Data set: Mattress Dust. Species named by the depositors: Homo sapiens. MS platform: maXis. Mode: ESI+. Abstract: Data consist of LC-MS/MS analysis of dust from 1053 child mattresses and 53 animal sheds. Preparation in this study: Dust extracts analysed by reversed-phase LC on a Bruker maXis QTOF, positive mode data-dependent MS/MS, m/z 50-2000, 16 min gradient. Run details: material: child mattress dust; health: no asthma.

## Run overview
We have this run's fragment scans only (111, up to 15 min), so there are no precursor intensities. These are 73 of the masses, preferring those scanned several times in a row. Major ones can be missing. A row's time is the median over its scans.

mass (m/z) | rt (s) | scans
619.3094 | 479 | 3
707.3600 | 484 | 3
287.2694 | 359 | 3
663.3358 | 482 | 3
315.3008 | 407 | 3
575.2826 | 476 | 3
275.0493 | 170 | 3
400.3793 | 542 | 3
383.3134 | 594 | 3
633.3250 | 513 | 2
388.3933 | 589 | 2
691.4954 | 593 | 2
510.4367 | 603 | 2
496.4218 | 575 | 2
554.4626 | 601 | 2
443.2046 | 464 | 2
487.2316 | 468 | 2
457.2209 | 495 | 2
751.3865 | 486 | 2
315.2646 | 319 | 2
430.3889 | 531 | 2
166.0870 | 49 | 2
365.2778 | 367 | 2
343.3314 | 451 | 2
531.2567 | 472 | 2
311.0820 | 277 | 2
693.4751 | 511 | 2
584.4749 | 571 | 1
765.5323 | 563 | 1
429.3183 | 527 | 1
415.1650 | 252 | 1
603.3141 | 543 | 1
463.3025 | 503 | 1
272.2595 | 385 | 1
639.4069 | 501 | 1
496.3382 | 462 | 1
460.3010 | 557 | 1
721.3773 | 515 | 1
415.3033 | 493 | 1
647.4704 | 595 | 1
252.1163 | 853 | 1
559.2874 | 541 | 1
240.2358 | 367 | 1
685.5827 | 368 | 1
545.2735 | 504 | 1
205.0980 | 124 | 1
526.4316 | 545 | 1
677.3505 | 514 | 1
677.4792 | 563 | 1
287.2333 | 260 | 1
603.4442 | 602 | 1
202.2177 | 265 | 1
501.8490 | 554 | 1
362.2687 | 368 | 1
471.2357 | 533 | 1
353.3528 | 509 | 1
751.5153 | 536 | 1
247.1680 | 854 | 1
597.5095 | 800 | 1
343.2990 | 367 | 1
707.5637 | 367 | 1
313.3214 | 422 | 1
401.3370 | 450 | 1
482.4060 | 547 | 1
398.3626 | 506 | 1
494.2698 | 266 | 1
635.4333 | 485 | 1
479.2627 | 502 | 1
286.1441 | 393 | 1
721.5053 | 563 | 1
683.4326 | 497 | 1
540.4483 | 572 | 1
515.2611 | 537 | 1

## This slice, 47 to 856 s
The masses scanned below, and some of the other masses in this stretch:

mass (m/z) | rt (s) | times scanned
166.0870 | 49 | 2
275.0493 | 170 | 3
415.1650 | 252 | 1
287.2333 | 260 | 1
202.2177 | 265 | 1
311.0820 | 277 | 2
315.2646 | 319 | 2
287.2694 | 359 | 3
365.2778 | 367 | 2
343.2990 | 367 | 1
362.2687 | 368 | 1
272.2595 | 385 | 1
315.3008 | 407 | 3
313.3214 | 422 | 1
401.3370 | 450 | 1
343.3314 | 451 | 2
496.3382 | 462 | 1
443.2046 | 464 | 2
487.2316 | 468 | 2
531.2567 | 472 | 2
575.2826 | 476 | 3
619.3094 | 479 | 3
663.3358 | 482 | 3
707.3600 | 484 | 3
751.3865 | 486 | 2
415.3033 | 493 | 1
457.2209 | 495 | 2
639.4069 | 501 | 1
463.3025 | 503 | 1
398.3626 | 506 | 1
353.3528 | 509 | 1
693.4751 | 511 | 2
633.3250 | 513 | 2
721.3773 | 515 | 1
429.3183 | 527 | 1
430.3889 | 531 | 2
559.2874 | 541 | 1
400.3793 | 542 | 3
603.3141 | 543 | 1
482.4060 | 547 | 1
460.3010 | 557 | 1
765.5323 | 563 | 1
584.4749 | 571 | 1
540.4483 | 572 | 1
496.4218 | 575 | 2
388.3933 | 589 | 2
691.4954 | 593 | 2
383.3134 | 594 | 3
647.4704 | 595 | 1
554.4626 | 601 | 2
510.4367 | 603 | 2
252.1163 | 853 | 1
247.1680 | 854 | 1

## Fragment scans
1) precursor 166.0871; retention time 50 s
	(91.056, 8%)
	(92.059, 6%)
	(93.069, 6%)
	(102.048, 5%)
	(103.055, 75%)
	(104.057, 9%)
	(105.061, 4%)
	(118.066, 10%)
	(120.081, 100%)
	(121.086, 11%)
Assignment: [M+H]+ of C9H11NO2; a weak lead is Phenylalanine, NC(Cc1ccccc1)C(=O)O or something close to it. Estimated probability 0.53.
Annotated peaks: 91.056 C7H7+; 93.069 C7H9+; 103.055 C8H7+; 118.066 C8H8N+; 120.081 C8H10N+
Ranked candidates for C9H11NO2 [M+H]+: Phenylalanine, NC(Cc1ccccc1)C(=O)O 0.35; other 0.65

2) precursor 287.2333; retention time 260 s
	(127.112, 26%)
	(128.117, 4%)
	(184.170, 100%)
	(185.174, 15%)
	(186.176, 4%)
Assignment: [M+H]+ of C15H30N2O3, probably carboxymethyl-dimethyl-[3-(octanoylamino)propyl]azanium, CCCCCCCC(=O)NCCC[N+](C)(C)CC(=O)[O-]. Estimated probability 0.82.
Annotated peaks: 127.112 C8H15O+ (piece *C(=O)CCCCCCC); 184.170 C11H22NO+ (piece *CCCNC(=O)CCCCCCC)
Ranked candidates for C15H30N2O3 [M+H]+: carboxymethyl-dimethyl-[3-(octanoylamino)propyl]azanium, CCCCCCCC(=O)NCCC[N+](C)(C)CC(=O)[O-] 0.82; other 0.18

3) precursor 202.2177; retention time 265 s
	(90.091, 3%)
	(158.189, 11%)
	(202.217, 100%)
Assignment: The ion is C12H28NO+. Estimated probability 0.99.
Annotated peaks: 90.091 C4H12NO+; 158.189 C10H24N+; 202.217 C12H28NO+ precursor

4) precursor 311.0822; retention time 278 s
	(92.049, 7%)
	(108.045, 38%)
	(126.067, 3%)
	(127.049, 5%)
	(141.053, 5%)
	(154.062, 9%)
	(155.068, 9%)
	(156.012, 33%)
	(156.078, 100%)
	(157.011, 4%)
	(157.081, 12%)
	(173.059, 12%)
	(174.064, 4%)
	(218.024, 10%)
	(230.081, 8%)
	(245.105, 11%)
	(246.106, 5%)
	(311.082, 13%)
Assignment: [M+H]+ of C12H14N4O4S, probably Sulfadimethoxine, COc1cc(NS(=O)(=O)c2ccc(N)cc2)nc(OC)n1. Estimated probability 0.78. Likely class: Benzene and substituted derivatives.
Annotated peaks: 92.049 C6H6N+ (piece *c1ccc(N)cc1); 108.045 C6H6NO+; 127.049 C5H7N2O2+; 156.012 C6H6NO2S+ (piece *S(=O)(=O)c1ccc(N)cc1); 156.078 C6H10N3O2+ (piece *Nc1cc(OC)nc(OC)n1); 218.024 C6H8N3O4S+ (piece *S(=O)(=O)Nc1cc(OC)nc(OC)n1); 245.105 C12H13N4O2+; 311.082 C12H15N4O4S+ precursor
Ranked candidates for C12H14N4O4S [M+H]+: Sulfadimethoxine, COc1cc(NS(=O)(=O)c2ccc(N)cc2)nc(OC)n1 0.78; sulphamoprine, COc1cc(OC)nc(NS(=O)(=O)c2ccc(N)cc2)n1 0.09; Sulfadoxine, COc1ncnc(NS(=O)(=O)c2ccc(N)cc2)c1OC 0.05; other 0.08

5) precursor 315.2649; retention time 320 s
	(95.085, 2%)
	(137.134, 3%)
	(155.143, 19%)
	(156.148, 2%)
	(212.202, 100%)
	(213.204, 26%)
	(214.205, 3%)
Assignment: Tentatively 2-[3-(decanoylamino)propyl-dimethylazaniumyl]acetate, CCCCCCCCCC(=O)NCCC[N+](C)(C)CC(=O)[O-] (C17H34N2O3, [M+H]+). Estimated probability 0.53.
Annotated peaks: 155.143 C10H19O+; 212.202 C13H26NO+
Ranked candidates for C17H34N2O3 [M+H]+: 2-[3-(decanoylamino)propyl-dimethylazaniumyl]acetate, CCCCCCCCCC(=O)NCCC[N+](C)(C)CC(=O)[O-] 0.53; other 0.47

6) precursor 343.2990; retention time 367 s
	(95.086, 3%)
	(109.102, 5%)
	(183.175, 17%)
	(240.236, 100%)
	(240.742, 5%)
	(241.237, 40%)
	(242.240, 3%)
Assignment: The ion is C19H39N2O3+. Another ion of the same compound would help confirm this. Much of the strong signal is not assigned to this ion.

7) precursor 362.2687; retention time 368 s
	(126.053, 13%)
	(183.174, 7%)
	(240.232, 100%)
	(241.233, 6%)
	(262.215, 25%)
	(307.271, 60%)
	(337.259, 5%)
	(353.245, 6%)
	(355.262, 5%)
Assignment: Tentative composition C20H37NNaO3+. Another ion of the same compound would help confirm this. Estimated probability 0.63.
Annotated peaks: 126.053 C4H9NNaO2+; 183.174 C12H23O+; 240.232 C15H30NO+

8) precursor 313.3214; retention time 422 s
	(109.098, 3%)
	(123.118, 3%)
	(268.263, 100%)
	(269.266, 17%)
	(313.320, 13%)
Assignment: [M+H]+ of C19H40N2O; probably N-[3-(dimethylamino)propyl]tetradecanamide, CCCCCCCCCCCCCC(=O)NCCCN(C)C or a near isomer. Estimated probability 0.81. Likely class: Fatty Acyls.
Annotated peaks: 268.263 C17H34NO+; 313.320 C19H41N2O+ precursor

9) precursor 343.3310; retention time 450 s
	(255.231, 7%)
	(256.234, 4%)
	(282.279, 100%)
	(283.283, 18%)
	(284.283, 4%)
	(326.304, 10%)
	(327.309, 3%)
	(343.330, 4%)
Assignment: C20H43N2O2+; most likely C20H42N2O2 as [M+H]+. No structure assigned. Estimated probability 0.99.
Annotated peaks: 255.231 C16H31O2+; 282.279 C18H36NO+; 326.304 C20H40NO2+; 343.330 C20H43N2O2+ precursor

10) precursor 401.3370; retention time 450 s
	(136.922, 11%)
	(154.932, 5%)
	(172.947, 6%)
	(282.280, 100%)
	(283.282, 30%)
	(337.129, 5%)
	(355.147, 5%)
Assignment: C22H45N2O4+; most likely C22H44N2O4 as [M+H]+. No structure assigned. A better scan would help confirm this. Estimated probability 0.83.
Annotated peaks: 282.280 C18H36NO+
Ranked candidates for C22H44N2O4 [M+H]+: CCCCCCCCCCCCCCCC(=O)NCCN(CCO)CC(=O)O 0.42; other 0.58

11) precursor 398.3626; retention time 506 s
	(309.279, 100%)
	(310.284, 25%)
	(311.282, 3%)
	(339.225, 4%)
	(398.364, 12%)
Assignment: [M]+ of C24H48NO3; a weak lead is CCCCCCCCC=CCCCCCCCC(=O)OCC[N+](C)(C)CCO or something close to it. Estimated probability 0.58. Likely class: Fatty Acyls.
Annotated peaks: 309.279 C20H37O2+; 398.364 C24H48NO3+ precursor

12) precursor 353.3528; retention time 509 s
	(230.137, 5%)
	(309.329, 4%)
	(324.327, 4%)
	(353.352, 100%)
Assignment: C22H45N2O+; most likely C22H44N2O as [M+H]+. No structure assigned. A better scan would help confirm this. Estimated probability 0.77.
Annotated peaks: 309.329 C20H41N2+; 324.327 C21H42NO+; 353.352 C22H45N2O+ precursor
Ranked candidates: 2-(2-heptadecyl-4,5-dihydroimidazol-1-yl)ethanol, CCCCCCCCCCCCCCCCCC1=NCCN1CCO as [M+H]+ 0.39; 2-[2-(15-methylhexadecyl)-4,5-dihydroimidazol-1-yl]ethanol, CC(C)CCCCCCCCCCCCCCC1=NCCN1CCO as [M+H]+ 0.07; CCCCCCCCCCCCCCCC1=NCC[N+]1(CC)CCO as [M]+ 0.03; other 0.51

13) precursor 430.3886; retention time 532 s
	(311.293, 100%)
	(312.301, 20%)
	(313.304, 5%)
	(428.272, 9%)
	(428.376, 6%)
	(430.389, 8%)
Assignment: [M]+ of C25H52NO4; a weak lead is bis(2-hydroxyethyl)-methyl-(2-octadecanoyloxyethyl)azanium, CCCCCCCCCCCCCCCCCC(=O)OCC[N+](C)(CCO)CCO or something close to it. Estimated probability 0.62.
Annotated peaks: 311.293 C20H39O2+; 430.389 C25H52NO4+ precursor

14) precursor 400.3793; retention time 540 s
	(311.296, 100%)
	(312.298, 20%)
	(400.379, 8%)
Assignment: [M]+ of C24H50NO3; a weak lead is 2-hydroxyethyl-dimethyl-(2-octadecanoyloxyethyl)azanium, CCCCCCCCCCCCCCCCCC(=O)OCC[N+](C)(C)CCO or something close to it. Estimated probability 0.59.
Annotated peaks: 311.296 C20H39O2+; 400.379 C24H50NO3+ precursor

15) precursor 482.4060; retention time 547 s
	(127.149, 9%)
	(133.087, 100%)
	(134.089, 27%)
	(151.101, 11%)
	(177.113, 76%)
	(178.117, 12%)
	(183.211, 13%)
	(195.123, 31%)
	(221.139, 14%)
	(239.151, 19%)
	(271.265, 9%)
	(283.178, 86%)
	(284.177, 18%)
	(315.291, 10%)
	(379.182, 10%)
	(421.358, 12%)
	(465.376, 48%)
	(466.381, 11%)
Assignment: C25H56NO7+; most likely C25H52O7 as [M+NH4]+. No structure assigned. Estimated probability 0.87.
Annotated peaks: 127.149 C9H19+; 183.211 C13H27+; 195.123 C8H19O5+; 283.178 C12H27O7+; 465.376 C25H53O7+
Ranked candidates for C25H52O7 [M+NH4]+: CCCCCCCCCCCCCOCCOCCOCCOCCOCCOCCO 0.24; CCCCCCCCCCCC(C)OCCOCCOCCOCCOCCOCCO (in silico) 0.08; other 0.68

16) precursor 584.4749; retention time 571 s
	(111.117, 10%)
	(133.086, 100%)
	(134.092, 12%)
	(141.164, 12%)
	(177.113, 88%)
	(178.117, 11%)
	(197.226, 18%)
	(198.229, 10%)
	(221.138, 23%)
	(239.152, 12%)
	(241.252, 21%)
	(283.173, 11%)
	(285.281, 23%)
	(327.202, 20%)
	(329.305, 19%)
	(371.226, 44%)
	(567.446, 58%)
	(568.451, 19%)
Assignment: [M+NH4]+ of C30H62O9; a weak lead is CCCCCCCCCCCCCCOCCOCCOCCOCCOCCOCCOCCOCCO or something close to it. Estimated probability 0.52. Likely class: Organooxygen compounds.
Annotated peaks: 111.117 C8H15+; 133.086 C6H13O3+; 141.164 C10H21+; 177.113 C8H17O4+; 197.226 C14H29+; 221.138 C10H21O5+; 241.252 C16H33O+; 283.173 C12H27O7+; 285.281 C18H37O2+; 327.202 C14H31O8+; 371.226 C16H35O9+; 567.446 C30H63O9+

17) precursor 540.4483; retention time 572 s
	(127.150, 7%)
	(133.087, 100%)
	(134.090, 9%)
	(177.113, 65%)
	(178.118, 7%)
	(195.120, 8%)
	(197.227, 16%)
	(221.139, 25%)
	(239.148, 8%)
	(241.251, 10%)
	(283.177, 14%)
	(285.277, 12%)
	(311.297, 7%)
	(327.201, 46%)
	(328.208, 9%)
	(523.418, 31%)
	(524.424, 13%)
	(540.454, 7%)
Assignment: C28H62NO8+; most likely C28H58O8 as [M+NH4]+. No structure assigned. Estimated probability 0.80. Likely class: Organooxygen compounds.
Annotated peaks: 127.150 C9H19+; 195.120 C8H19O5+; 197.227 C14H29+; 239.148 C10H23O6+; 241.251 C16H33O+; 285.277 C18H37O2+; 327.201 C14H31O8+; 523.418 C28H59O8+
Ranked candidates for C28H58O8 [M+NH4]+: CCCCCCCCCCCCCCOCCOCCOCCOCCOCCOCCOCCO 0.51; CCCCCCCCCCCCC(C)OCCOCCOCCOCCOCCOCCOCCO (in silico) 0.03; other 0.46

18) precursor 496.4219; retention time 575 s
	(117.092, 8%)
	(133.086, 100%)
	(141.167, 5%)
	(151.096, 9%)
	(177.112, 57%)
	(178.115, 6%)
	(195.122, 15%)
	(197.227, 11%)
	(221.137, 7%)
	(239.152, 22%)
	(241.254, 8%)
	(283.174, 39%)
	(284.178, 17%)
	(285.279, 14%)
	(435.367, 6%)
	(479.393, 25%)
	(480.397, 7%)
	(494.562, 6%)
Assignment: C26H58NO7+; most likely C26H54O7 as [M+NH4]+. No structure assigned. Estimated probability 0.85. Likely class: Organooxygen compounds. A better scan would help confirm this.
Annotated peaks: 117.092 C6H13O2+; 151.096 C6H15O4+; 195.122 C8H19O5+; 197.227 C14H29+; 241.254 C16H33O+; 283.174 C12H27O7+; 435.367 C24H51O6+; 479.393 C26H55O7+
Ranked candidates for C26H54O7 [M+NH4]+: 3,6,9,12,15,18-Hexaoxadotriacontan-1-ol, CCCCCCCCCCCCCCOCCOCCOCCOCCOCCOCCO 0.42; other 0.58

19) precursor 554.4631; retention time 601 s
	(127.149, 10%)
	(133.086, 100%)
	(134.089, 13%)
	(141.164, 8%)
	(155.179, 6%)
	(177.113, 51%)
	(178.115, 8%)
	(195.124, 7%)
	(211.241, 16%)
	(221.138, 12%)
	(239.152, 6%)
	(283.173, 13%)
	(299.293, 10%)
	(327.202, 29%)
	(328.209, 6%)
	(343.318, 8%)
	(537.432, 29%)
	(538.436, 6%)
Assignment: [M+NH4]+ of C29H60O8; a weak lead is CCCCCCCCCCCCCCCOCCOCCOCCOCCOCCOCCOCCO or something close to it. Estimated probability 0.55. Likely class: Organooxygen compounds.
Annotated peaks: 127.149 C9H19+; 141.164 C10H21+; 155.179 C11H23+; 195.124 C8H19O5+; 211.241 C15H31+; 283.173 C12H27O7+; 299.293 C19H39O2+; 327.202 C14H31O8+; 537.432 C29H61O8+

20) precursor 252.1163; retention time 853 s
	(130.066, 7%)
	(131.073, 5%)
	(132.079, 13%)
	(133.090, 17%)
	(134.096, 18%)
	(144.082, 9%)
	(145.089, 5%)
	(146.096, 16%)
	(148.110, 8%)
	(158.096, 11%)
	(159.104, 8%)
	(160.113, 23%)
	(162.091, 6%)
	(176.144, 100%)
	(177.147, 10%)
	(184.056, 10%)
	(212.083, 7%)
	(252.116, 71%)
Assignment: Tentative formulas, best first: C12H18N3OS+, score 0.30. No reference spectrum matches.

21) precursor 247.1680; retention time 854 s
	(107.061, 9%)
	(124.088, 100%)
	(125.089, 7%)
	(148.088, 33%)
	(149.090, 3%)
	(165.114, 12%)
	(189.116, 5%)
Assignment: Tentative composition C12H19N6+. Estimated probability 0.74.
Annotated peaks: 107.061 C6H7N2+; 124.088 C6H10N3+; 148.088 C8H10N3+; 165.114 C8H13N4+; 189.116 C10H13N4+

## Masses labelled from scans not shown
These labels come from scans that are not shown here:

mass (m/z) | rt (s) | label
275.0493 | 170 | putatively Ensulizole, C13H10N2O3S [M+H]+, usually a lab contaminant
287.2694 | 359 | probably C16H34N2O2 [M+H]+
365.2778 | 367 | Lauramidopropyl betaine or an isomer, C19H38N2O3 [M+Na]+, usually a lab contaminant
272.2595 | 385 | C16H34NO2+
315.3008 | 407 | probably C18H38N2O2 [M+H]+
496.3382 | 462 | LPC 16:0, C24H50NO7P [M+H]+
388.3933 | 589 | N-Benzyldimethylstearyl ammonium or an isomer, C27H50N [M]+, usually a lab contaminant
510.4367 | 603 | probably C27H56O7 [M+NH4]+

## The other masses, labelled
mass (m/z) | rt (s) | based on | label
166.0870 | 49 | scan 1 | tentatively Phenylalanine or an isomer, C9H11NO2 [M+H]+
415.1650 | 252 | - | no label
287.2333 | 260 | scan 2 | likely carboxymethyl-dimethyl-[3-(octanoylamino)propyl]azanium, C15H30N2O3 [M+H]+, usually a lab contaminant
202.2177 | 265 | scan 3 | C12H28NO+
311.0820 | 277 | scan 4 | likely Sulfadimethoxine, C12H14N4O4S [M+H]+, often an added standard
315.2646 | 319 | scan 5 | tentatively 2-[3-(decanoylamino)propyl-dimethylazaniumyl]acetate, C17H34N2O3 [M+H]+, usually a lab contaminant
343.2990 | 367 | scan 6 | probably C19H39N2O3+ (the spectrum may be mixed)
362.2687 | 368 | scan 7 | tentatively C20H37NNaO3+
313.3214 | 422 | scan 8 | likely N-[3-(dimethylamino)propyl]tetradecanamide or an isomer, C19H40N2O [M+H]+, usually a lab contaminant
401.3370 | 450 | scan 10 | probably C22H44N2O4 [M+H]+
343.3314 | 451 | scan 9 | probably C20H42N2O2 [M+H]+
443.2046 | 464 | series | likely an ethoxylated polymer, in a series with steps of C2H4O
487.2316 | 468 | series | likely an ethoxylated polymer, in a series with steps of C2H4O
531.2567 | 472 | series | likely an ethoxylated polymer, in a series with steps of C2H4O
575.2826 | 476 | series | likely an ethoxylated polymer, in a series with steps of C2H4O
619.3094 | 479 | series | likely an ethoxylated polymer, in a series with steps of C2H4O
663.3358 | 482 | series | likely an ethoxylated polymer, in a series with steps of C2H4O
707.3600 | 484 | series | likely an ethoxylated polymer, in a series with steps of C2H4O
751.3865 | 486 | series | likely an ethoxylated polymer, in a series with steps of C2H4O
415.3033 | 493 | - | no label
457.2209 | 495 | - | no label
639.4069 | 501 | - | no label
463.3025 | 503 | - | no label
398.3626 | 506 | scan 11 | tentatively CCCCCCCCC=CCCCCCCCC(=O)OCC[N+](C)(C)CCO or an isomer, C24H48NO3 [M]+, usually a lab contaminant
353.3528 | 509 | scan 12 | probably C22H44N2O [M+H]+
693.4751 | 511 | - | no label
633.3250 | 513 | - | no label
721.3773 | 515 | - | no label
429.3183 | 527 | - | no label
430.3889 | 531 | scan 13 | tentatively bis(2-hydroxyethyl)-methyl-(2-octadecanoyloxyethyl)azanium or an isomer, C25H52NO4 [M]+, usually a lab contaminant
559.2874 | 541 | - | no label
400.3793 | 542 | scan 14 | tentatively 2-hydroxyethyl-dimethyl-(2-octadecanoyloxyethyl)azanium or an isomer, C24H50NO3 [M]+, usually a lab contaminant
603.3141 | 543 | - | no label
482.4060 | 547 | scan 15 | probably C25H52O7 [M+NH4]+
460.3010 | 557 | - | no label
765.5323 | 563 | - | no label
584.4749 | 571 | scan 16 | tentatively CCCCCCCCCCCCCCOCCOCCOCCOCCOCCOCCOCCOCCO or an isomer, C30H62O9 [M+NH4]+, usually a lab contaminant
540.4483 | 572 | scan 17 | probably C28H58O8 [M+NH4]+
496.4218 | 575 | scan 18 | probably C26H54O7 [M+NH4]+
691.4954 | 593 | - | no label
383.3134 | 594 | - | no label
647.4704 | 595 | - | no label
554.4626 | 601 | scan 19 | tentatively CCCCCCCCCCCCCCCOCCOCCOCCOCCOCCOCCOCCO or an isomer, C29H60O8 [M+NH4]+, usually a lab contaminant
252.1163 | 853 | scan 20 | no label
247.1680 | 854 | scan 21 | tentatively C12H19N6+